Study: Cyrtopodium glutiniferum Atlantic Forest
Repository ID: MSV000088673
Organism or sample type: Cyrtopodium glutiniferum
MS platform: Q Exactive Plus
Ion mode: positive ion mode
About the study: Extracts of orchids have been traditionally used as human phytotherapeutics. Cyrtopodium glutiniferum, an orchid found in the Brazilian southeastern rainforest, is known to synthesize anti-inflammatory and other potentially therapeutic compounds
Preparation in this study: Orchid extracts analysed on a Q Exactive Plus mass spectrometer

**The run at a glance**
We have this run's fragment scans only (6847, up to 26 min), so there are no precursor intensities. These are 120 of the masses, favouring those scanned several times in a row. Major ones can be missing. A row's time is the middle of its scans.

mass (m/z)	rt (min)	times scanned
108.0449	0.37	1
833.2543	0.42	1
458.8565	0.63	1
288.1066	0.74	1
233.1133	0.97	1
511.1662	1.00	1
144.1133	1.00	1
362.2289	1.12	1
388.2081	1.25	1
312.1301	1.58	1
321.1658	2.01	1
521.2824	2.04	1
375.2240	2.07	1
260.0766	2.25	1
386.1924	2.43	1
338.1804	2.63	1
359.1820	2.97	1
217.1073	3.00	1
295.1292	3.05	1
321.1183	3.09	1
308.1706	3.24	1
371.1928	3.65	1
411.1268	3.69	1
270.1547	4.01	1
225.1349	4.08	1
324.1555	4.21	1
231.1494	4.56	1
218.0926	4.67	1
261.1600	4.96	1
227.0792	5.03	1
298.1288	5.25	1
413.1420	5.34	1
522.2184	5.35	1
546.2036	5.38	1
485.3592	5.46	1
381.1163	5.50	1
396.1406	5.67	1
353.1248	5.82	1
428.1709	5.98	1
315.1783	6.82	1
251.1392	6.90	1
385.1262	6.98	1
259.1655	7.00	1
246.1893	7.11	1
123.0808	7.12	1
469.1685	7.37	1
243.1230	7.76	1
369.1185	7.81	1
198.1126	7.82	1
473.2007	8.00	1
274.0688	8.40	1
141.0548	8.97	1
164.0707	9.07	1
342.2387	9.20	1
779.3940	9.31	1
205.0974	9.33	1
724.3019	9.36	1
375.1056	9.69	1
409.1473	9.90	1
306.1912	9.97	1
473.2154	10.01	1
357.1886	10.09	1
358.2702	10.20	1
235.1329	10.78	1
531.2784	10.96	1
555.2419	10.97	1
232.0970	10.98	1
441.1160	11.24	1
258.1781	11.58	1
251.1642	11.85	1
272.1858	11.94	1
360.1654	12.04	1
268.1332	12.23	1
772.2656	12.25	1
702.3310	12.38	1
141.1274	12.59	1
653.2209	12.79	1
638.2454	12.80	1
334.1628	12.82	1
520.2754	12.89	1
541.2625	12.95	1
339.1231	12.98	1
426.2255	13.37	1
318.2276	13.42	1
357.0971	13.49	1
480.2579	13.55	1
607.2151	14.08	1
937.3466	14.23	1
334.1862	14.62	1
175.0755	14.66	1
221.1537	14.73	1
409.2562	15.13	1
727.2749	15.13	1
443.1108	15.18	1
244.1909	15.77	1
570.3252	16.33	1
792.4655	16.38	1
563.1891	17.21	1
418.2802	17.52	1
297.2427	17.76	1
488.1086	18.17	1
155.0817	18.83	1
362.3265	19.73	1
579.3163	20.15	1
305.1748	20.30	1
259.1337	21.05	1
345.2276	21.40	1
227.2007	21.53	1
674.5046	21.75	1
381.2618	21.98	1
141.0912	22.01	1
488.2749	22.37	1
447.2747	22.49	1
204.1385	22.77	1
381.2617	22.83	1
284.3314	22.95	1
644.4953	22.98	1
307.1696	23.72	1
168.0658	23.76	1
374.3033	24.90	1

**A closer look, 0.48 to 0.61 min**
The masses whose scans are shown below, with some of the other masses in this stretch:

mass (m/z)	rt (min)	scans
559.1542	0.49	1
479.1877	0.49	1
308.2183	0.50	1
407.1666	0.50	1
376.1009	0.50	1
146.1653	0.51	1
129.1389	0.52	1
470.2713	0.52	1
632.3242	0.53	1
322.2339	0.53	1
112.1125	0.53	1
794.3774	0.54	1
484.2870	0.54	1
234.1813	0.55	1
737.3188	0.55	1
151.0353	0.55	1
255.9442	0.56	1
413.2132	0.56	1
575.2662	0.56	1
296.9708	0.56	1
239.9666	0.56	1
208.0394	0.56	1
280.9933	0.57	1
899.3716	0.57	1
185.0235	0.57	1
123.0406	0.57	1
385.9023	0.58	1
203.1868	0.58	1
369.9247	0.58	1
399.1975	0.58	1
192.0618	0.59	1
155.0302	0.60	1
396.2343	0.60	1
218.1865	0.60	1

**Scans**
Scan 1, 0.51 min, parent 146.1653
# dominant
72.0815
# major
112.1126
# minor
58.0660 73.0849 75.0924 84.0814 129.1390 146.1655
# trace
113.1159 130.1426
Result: Neutral formula C7H19N3 ([M+H]+); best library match spermidine, SMILES NCCCCNCCCN. (Organonitrogen compounds).
Peaks:
  58.0660 C3H8N+ (C4H12N2 lost)
  72.0815 C4H10N+ from *CCCCN
  75.0924 C3H11N2+ (C4H9N lost)
  129.1390 C7H17N2+ (NH3 lost)
  146.1655 precursor

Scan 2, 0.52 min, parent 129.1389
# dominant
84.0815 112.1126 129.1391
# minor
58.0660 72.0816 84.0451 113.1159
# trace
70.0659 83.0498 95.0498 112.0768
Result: Appears at about the same time as scan 1, and the two masses fit one molecule, C7H19N3, as [M+H]+ there and [M+H-NH3]+ here. The ion is then C7H17N2+.
Peaks:
  58.0660 C3H8N+ (C4H9N lost)
  72.0816 C4H10N+ (C3H7N lost)
  84.0815 C5H10N+ (C2H7N lost)
  112.1126 C7H14N+ (NH3 lost)
  129.1391 precursor
Structure candidates for C7H16N2 [M+H]+, most likely first:
  3-pyrrolidin-1-ylpropan-1-amine, NCCCN1CCCC1 0.38
  something else 0.62

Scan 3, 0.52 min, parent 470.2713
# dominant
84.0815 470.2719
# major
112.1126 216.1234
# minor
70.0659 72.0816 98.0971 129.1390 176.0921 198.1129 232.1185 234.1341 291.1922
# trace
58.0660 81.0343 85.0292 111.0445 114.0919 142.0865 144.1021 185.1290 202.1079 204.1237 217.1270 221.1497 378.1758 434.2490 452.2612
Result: Likely formula C19H39N3O10 ([M+H]+, ion C19H40N3O10+). (p = 0.93). Likely class: Organooxygen compounds.
Peaks:
  58.0660 C3H8N+
  70.0659 C4H8N+
  72.0816 C4H10N+
  81.0343 C5H5O+
  84.0815 C5H10N+
  85.0292 C4H5O2+
  98.0971 C6H12N+
  111.0445 C6H7O2+
  112.1126 C7H14N+
  114.0919 C6H12NO+
  129.1390 C7H17N2+
  144.1021 C7H14NO2+
  176.0921 C7H14NO4+
  198.1129 C10H16NO3+
  202.1079 C9H16NO4+
  216.1234 C10H18NO4+
  221.1497 C9H21N2O4+
  232.1185 C10H18NO5+
  234.1341 C10H20NO5+
  291.1922 C13H27N2O5+
  452.2612 C19H38N3O9+ (H2O lost)
  470.2719 precursor
Structure candidates for C19H39N3O10 [M+H]+, most likely first:
  O=C(CNCCCCNCCCNCC(=O)C(O)C(O)C(O)CO)C(O)C(O)C(O)CO 0.11
  NCCCNCCCCNCC(=O)C(O)C(OC1OC(CO)C(O)C(O)C1O)C(O)CO (in silico) 0.03
  something else 0.86

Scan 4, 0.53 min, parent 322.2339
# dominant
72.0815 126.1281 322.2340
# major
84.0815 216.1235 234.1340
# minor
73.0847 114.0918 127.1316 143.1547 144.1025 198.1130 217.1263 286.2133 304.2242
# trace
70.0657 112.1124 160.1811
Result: Likely formula C14H31N3O5 ([M+H]+, ion C14H32N3O5+). (p = 0.92). Likely class: Organooxygen compounds.
Peaks:
  72.0815 C4H10N+
  84.0815 C5H10N+
  114.0918 C6H12NO+
  126.1281 C8H16N+
  143.1547 C8H19N2+
  144.1025 C7H14NO2+
  234.1340 C10H20NO5+ (C4H12N2 lost)
  286.2133 C14H28N3O3+ (2 H2O lost)
  304.2242 C14H30N3O4+ (H2O lost)
  322.2340 precursor
Structure candidates for C14H31N3O5 [M+H]+, most likely first:
  NCCCCNCCCCNCC(=O)C(O)C(O)C(O)CO (in silico) 0.08
  NCCCCNCCCCNCC1(O)OCC(O)C(O)C1O (in silico) 0.03
  something else 0.89

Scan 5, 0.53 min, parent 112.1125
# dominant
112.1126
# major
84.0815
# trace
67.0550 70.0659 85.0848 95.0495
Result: Ion formula C7H14N+; adduct and structure open. Possibly formed in the source. (p = 1.00).
Peaks:
  67.0550 C5H7+ (C2H7N lost)
  70.0659 C4H8N+ (C3H6 lost)
  84.0815 C5H10N+ (C2H4 lost)
  112.1126 precursor

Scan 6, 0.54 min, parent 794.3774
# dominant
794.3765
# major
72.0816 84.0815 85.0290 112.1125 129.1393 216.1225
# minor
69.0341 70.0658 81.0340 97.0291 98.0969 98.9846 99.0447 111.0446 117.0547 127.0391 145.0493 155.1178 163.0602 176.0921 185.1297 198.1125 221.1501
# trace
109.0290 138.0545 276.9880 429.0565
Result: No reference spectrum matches. No formula scored well. Small ions: 129.1393 C7H17N2+, 127.0391 C6H7O3+, 117.0547 C5H9O3+, 112.1125 C7H14N+, 111.0446 C6H7O2+, 109.0290 C6H5O2+, 99.0447 C5H7O2+, 98.0969 C6H12N+, 97.0291 C5H5O2+, 85.0290 C4H5O2+, 84.0815 C5H10N+, 81.0340 C5H5O+, 70.0658 C4H8N+, 69.0341 C4H5O+. Often a marker: 84.0815 (lysine or pipecolate immonium); isomers are possible.

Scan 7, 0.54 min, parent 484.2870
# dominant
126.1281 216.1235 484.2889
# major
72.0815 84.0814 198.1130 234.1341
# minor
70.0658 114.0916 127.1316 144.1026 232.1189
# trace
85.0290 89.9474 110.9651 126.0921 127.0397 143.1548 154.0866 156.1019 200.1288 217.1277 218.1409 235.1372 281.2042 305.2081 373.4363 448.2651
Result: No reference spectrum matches. Candidate ion formulas, none certain: C20H42N3O10+ 0.47. Small ions: 144.1026 C7H14NO2+, 143.1548 C8H19N2+, 126.1281 C8H16N+, 114.0916 C6H12NO+, 84.0814 C5H10N+, 72.0815 C4H10N+, 70.0658 C4H8N+. Often a marker: 84.0814 (lysine or pipecolate immonium); isomers are possible.

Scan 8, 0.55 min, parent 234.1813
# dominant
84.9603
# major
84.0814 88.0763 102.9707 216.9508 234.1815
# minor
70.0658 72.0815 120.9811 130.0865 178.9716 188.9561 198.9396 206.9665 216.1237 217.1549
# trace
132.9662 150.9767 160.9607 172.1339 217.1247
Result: Likely formula C10H23N3O3 ([M+H]+, ion C10H24N3O3+). Much of the strong signal is not assigned to this ion.

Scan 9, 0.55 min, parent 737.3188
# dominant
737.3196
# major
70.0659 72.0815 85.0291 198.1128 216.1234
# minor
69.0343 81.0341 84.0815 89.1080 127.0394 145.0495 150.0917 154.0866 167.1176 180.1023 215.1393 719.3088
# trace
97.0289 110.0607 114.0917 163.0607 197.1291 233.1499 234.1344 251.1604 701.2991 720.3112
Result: Likely formula C28H52N2O20 ([M+H]+, ion C28H53N2O20+). (p = 0.93).
Peaks:
  69.0343 C4H5O+
  70.0659 C4H8N+
  72.0815 C4H10N+
  81.0341 C5H5O+
  84.0815 C5H10N+
  85.0291 C4H5O2+
  89.1080 C4H13N2+
  97.0289 C5H5O2+
  110.0607 C6H8NO+
  114.0917 C6H12NO+
  127.0394 C6H7O3+
  145.0495 C6H9O4+
  150.0917 C9H12NO+
  154.0866 C8H12NO2+
  163.0607 C6H11O5+
  167.1176 C9H15N2O+
  180.1023 C10H14NO2+
  197.1291 C10H17N2O2+
  198.1128 C10H16NO3+
  215.1393 C10H19N2O3+
  216.1234 C10H18NO4+
  233.1499 C10H21N2O4+
  234.1344 C10H20NO5+
  251.1604 C10H23N2O5+
  701.2991 C28H49N2O18+ (2 H2O lost)
  737.3196 precursor

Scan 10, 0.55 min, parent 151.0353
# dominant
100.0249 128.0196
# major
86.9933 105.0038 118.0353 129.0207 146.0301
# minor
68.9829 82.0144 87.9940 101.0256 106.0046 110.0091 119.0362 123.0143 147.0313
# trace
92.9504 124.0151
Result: Probably not a sample metabolite as such: magnesium adduct ion, MgC5H7N2O2+. (p = 0.79)

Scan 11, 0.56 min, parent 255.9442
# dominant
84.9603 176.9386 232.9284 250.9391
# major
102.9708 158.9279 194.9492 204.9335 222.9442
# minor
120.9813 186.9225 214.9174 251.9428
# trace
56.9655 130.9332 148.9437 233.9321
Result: Likely inorganic or metal-containing ion. (p = 0.80)

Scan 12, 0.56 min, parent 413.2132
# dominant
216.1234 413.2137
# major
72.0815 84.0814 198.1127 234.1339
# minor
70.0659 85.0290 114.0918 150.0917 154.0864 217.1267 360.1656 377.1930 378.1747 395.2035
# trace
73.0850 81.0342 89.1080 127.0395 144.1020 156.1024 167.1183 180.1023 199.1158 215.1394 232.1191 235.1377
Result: Likely formula C16H32N2O10 ([M+H]+, ion C16H33N2O10+). (p = 0.97).
Peaks:
  70.0659 C4H8N+
  72.0815 C4H10N+
  84.0814 C5H10N+
  85.0290 C4H5O2+
  114.0918 C6H12NO+
  144.1020 C7H14NO2+
  150.0917 C9H12NO+
  154.0864 C8H12NO2+
  167.1183 C9H15N2O+
  198.1127 C10H16NO3+
  216.1234 C10H18NO4+
  234.1339 C10H20NO5+
  377.1930 C16H29N2O8+ (2 H2O lost)
  395.2035 C16H31N2O9+ (H2O lost)
  413.2137 precursor

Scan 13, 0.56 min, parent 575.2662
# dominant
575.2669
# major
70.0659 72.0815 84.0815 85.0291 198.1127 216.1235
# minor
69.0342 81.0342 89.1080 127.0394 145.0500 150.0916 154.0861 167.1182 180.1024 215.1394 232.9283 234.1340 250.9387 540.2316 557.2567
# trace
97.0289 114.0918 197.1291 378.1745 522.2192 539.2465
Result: Likely formula C22H42N2O15 ([M+H]+, ion C22H43N2O15+). (p = 0.96).
Peaks:
  69.0342 C4H5O+
  70.0659 C4H8N+
  72.0815 C4H10N+
  81.0342 C5H5O+
  84.0815 C5H10N+
  85.0291 C4H5O2+
  89.1080 C4H13N2+
  97.0289 C5H5O2+
  114.0918 C6H12NO+
  127.0394 C6H7O3+
  145.0500 C6H9O4+
  150.0916 C9H12NO+
  154.0861 C8H12NO2+
  167.1182 C9H15N2O+
  180.1024 C10H14NO2+
  197.1291 C10H17N2O2+
  198.1127 C10H16NO3+
  215.1394 C10H19N2O3+
  216.1235 C10H18NO4+
  234.1340 C10H20NO5+
  522.2192 C22H36NO13+ (2 H2O + NH3 lost)
  539.2465 C22H39N2O13+ (2 H2O lost)
  540.2316 C22H38NO14+ (H2O + NH3 lost)
  557.2567 C22H41N2O14+ (H2O lost)
  575.2669 precursor

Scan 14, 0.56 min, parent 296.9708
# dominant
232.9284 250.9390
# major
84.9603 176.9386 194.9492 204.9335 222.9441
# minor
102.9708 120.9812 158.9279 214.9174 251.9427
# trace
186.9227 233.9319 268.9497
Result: Likely inorganic or metal-containing ion. (p = 0.80)

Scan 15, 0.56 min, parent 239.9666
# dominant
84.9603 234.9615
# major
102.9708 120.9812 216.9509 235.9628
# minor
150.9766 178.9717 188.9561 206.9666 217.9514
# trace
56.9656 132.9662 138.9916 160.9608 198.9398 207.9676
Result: Likely inorganic or metal-containing ion. (p = 0.80)

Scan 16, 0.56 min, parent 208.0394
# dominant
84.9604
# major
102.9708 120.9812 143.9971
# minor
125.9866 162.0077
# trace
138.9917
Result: Probably not a sample metabolite as such: calcium adduct ion, CaC7H10N3O2+. (p = 0.80)

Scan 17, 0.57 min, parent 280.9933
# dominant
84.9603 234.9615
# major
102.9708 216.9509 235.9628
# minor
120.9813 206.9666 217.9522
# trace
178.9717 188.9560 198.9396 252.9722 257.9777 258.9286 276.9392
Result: Likely inorganic or metal-containing ion. (p = 0.80)

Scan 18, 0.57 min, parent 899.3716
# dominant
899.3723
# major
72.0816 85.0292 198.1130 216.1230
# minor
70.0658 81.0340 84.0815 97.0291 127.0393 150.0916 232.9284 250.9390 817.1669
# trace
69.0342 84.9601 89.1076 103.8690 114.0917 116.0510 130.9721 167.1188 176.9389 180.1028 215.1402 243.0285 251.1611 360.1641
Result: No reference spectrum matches. No formula scored well. Small ions: 167.1188 C9H15N2O+, 150.0916 C9H12NO+, 127.0393 C6H7O3+, 114.0917 C6H12NO+, 97.0291 C5H5O2+, 89.1076 C4H13N2+, 85.0292 C4H5O2+, 84.0815 C5H10N+, 81.0340 C5H5O+, 70.0658 C4H8N+, 69.0342 C4H5O+. Often a marker: 84.0815 (lysine or pipecolate immonium), 70.0658 (proline immonium); isomers are possible.

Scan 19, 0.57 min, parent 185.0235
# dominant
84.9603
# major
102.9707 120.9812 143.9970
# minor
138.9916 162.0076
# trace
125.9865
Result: Probably not a sample metabolite as such: calcium adduct ion, CaC5H9N2O3+. (p = 0.93)

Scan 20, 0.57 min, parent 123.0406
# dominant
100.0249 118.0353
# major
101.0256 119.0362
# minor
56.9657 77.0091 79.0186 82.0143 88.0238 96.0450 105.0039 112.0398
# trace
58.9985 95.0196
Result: Probably not a sample metabolite as such: magnesium adduct ion, MgC4H7N2O+. (p = 0.89)

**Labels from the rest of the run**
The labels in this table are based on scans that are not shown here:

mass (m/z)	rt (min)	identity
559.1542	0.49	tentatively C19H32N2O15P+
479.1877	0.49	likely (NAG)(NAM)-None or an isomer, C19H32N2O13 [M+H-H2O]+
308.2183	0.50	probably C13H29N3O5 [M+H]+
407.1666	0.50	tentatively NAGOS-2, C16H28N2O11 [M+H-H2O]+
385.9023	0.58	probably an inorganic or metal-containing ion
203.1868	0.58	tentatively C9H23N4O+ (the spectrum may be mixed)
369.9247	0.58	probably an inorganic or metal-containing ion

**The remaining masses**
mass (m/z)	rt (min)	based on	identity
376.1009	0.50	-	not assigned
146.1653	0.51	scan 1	putatively spermidine, C7H19N3 [M+H]+
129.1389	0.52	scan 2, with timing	probably [M+H-NH3]+ of the molecule that gives 146.1653 (putatively spermidine)
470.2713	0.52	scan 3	probably C19H39N3O10 [M+H]+
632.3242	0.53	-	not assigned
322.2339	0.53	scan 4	probably C14H31N3O5 [M+H]+
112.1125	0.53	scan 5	C7H14N+
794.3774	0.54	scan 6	not assigned
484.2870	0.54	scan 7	not assigned
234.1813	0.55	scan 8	probably C10H23N3O3 [M+H]+ (the spectrum may be mixed)
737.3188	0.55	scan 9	probably C28H52N2O20 [M+H]+
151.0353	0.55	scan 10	probably a magnesium adduct ion
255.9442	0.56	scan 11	probably an inorganic or metal-containing ion
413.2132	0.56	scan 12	probably C16H32N2O10 [M+H]+
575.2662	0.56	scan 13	probably C22H42N2O15 [M+H]+
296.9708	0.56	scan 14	probably an inorganic or metal-containing ion
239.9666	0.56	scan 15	probably an inorganic or metal-containing ion
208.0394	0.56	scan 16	probably a calcium adduct ion
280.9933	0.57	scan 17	probably an inorganic or metal-containing ion
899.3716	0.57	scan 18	not assigned
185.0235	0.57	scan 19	probably a calcium adduct ion
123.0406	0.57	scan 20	probably a magnesium adduct ion
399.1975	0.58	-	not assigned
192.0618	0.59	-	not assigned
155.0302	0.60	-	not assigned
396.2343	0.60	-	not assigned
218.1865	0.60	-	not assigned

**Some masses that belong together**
- At 0.51 min, 2 masses probably come from one molecule, putatively spermidine (C7H19N3): 146.1653 [M+H]+ and 129.1389 [M+H-NH3]+.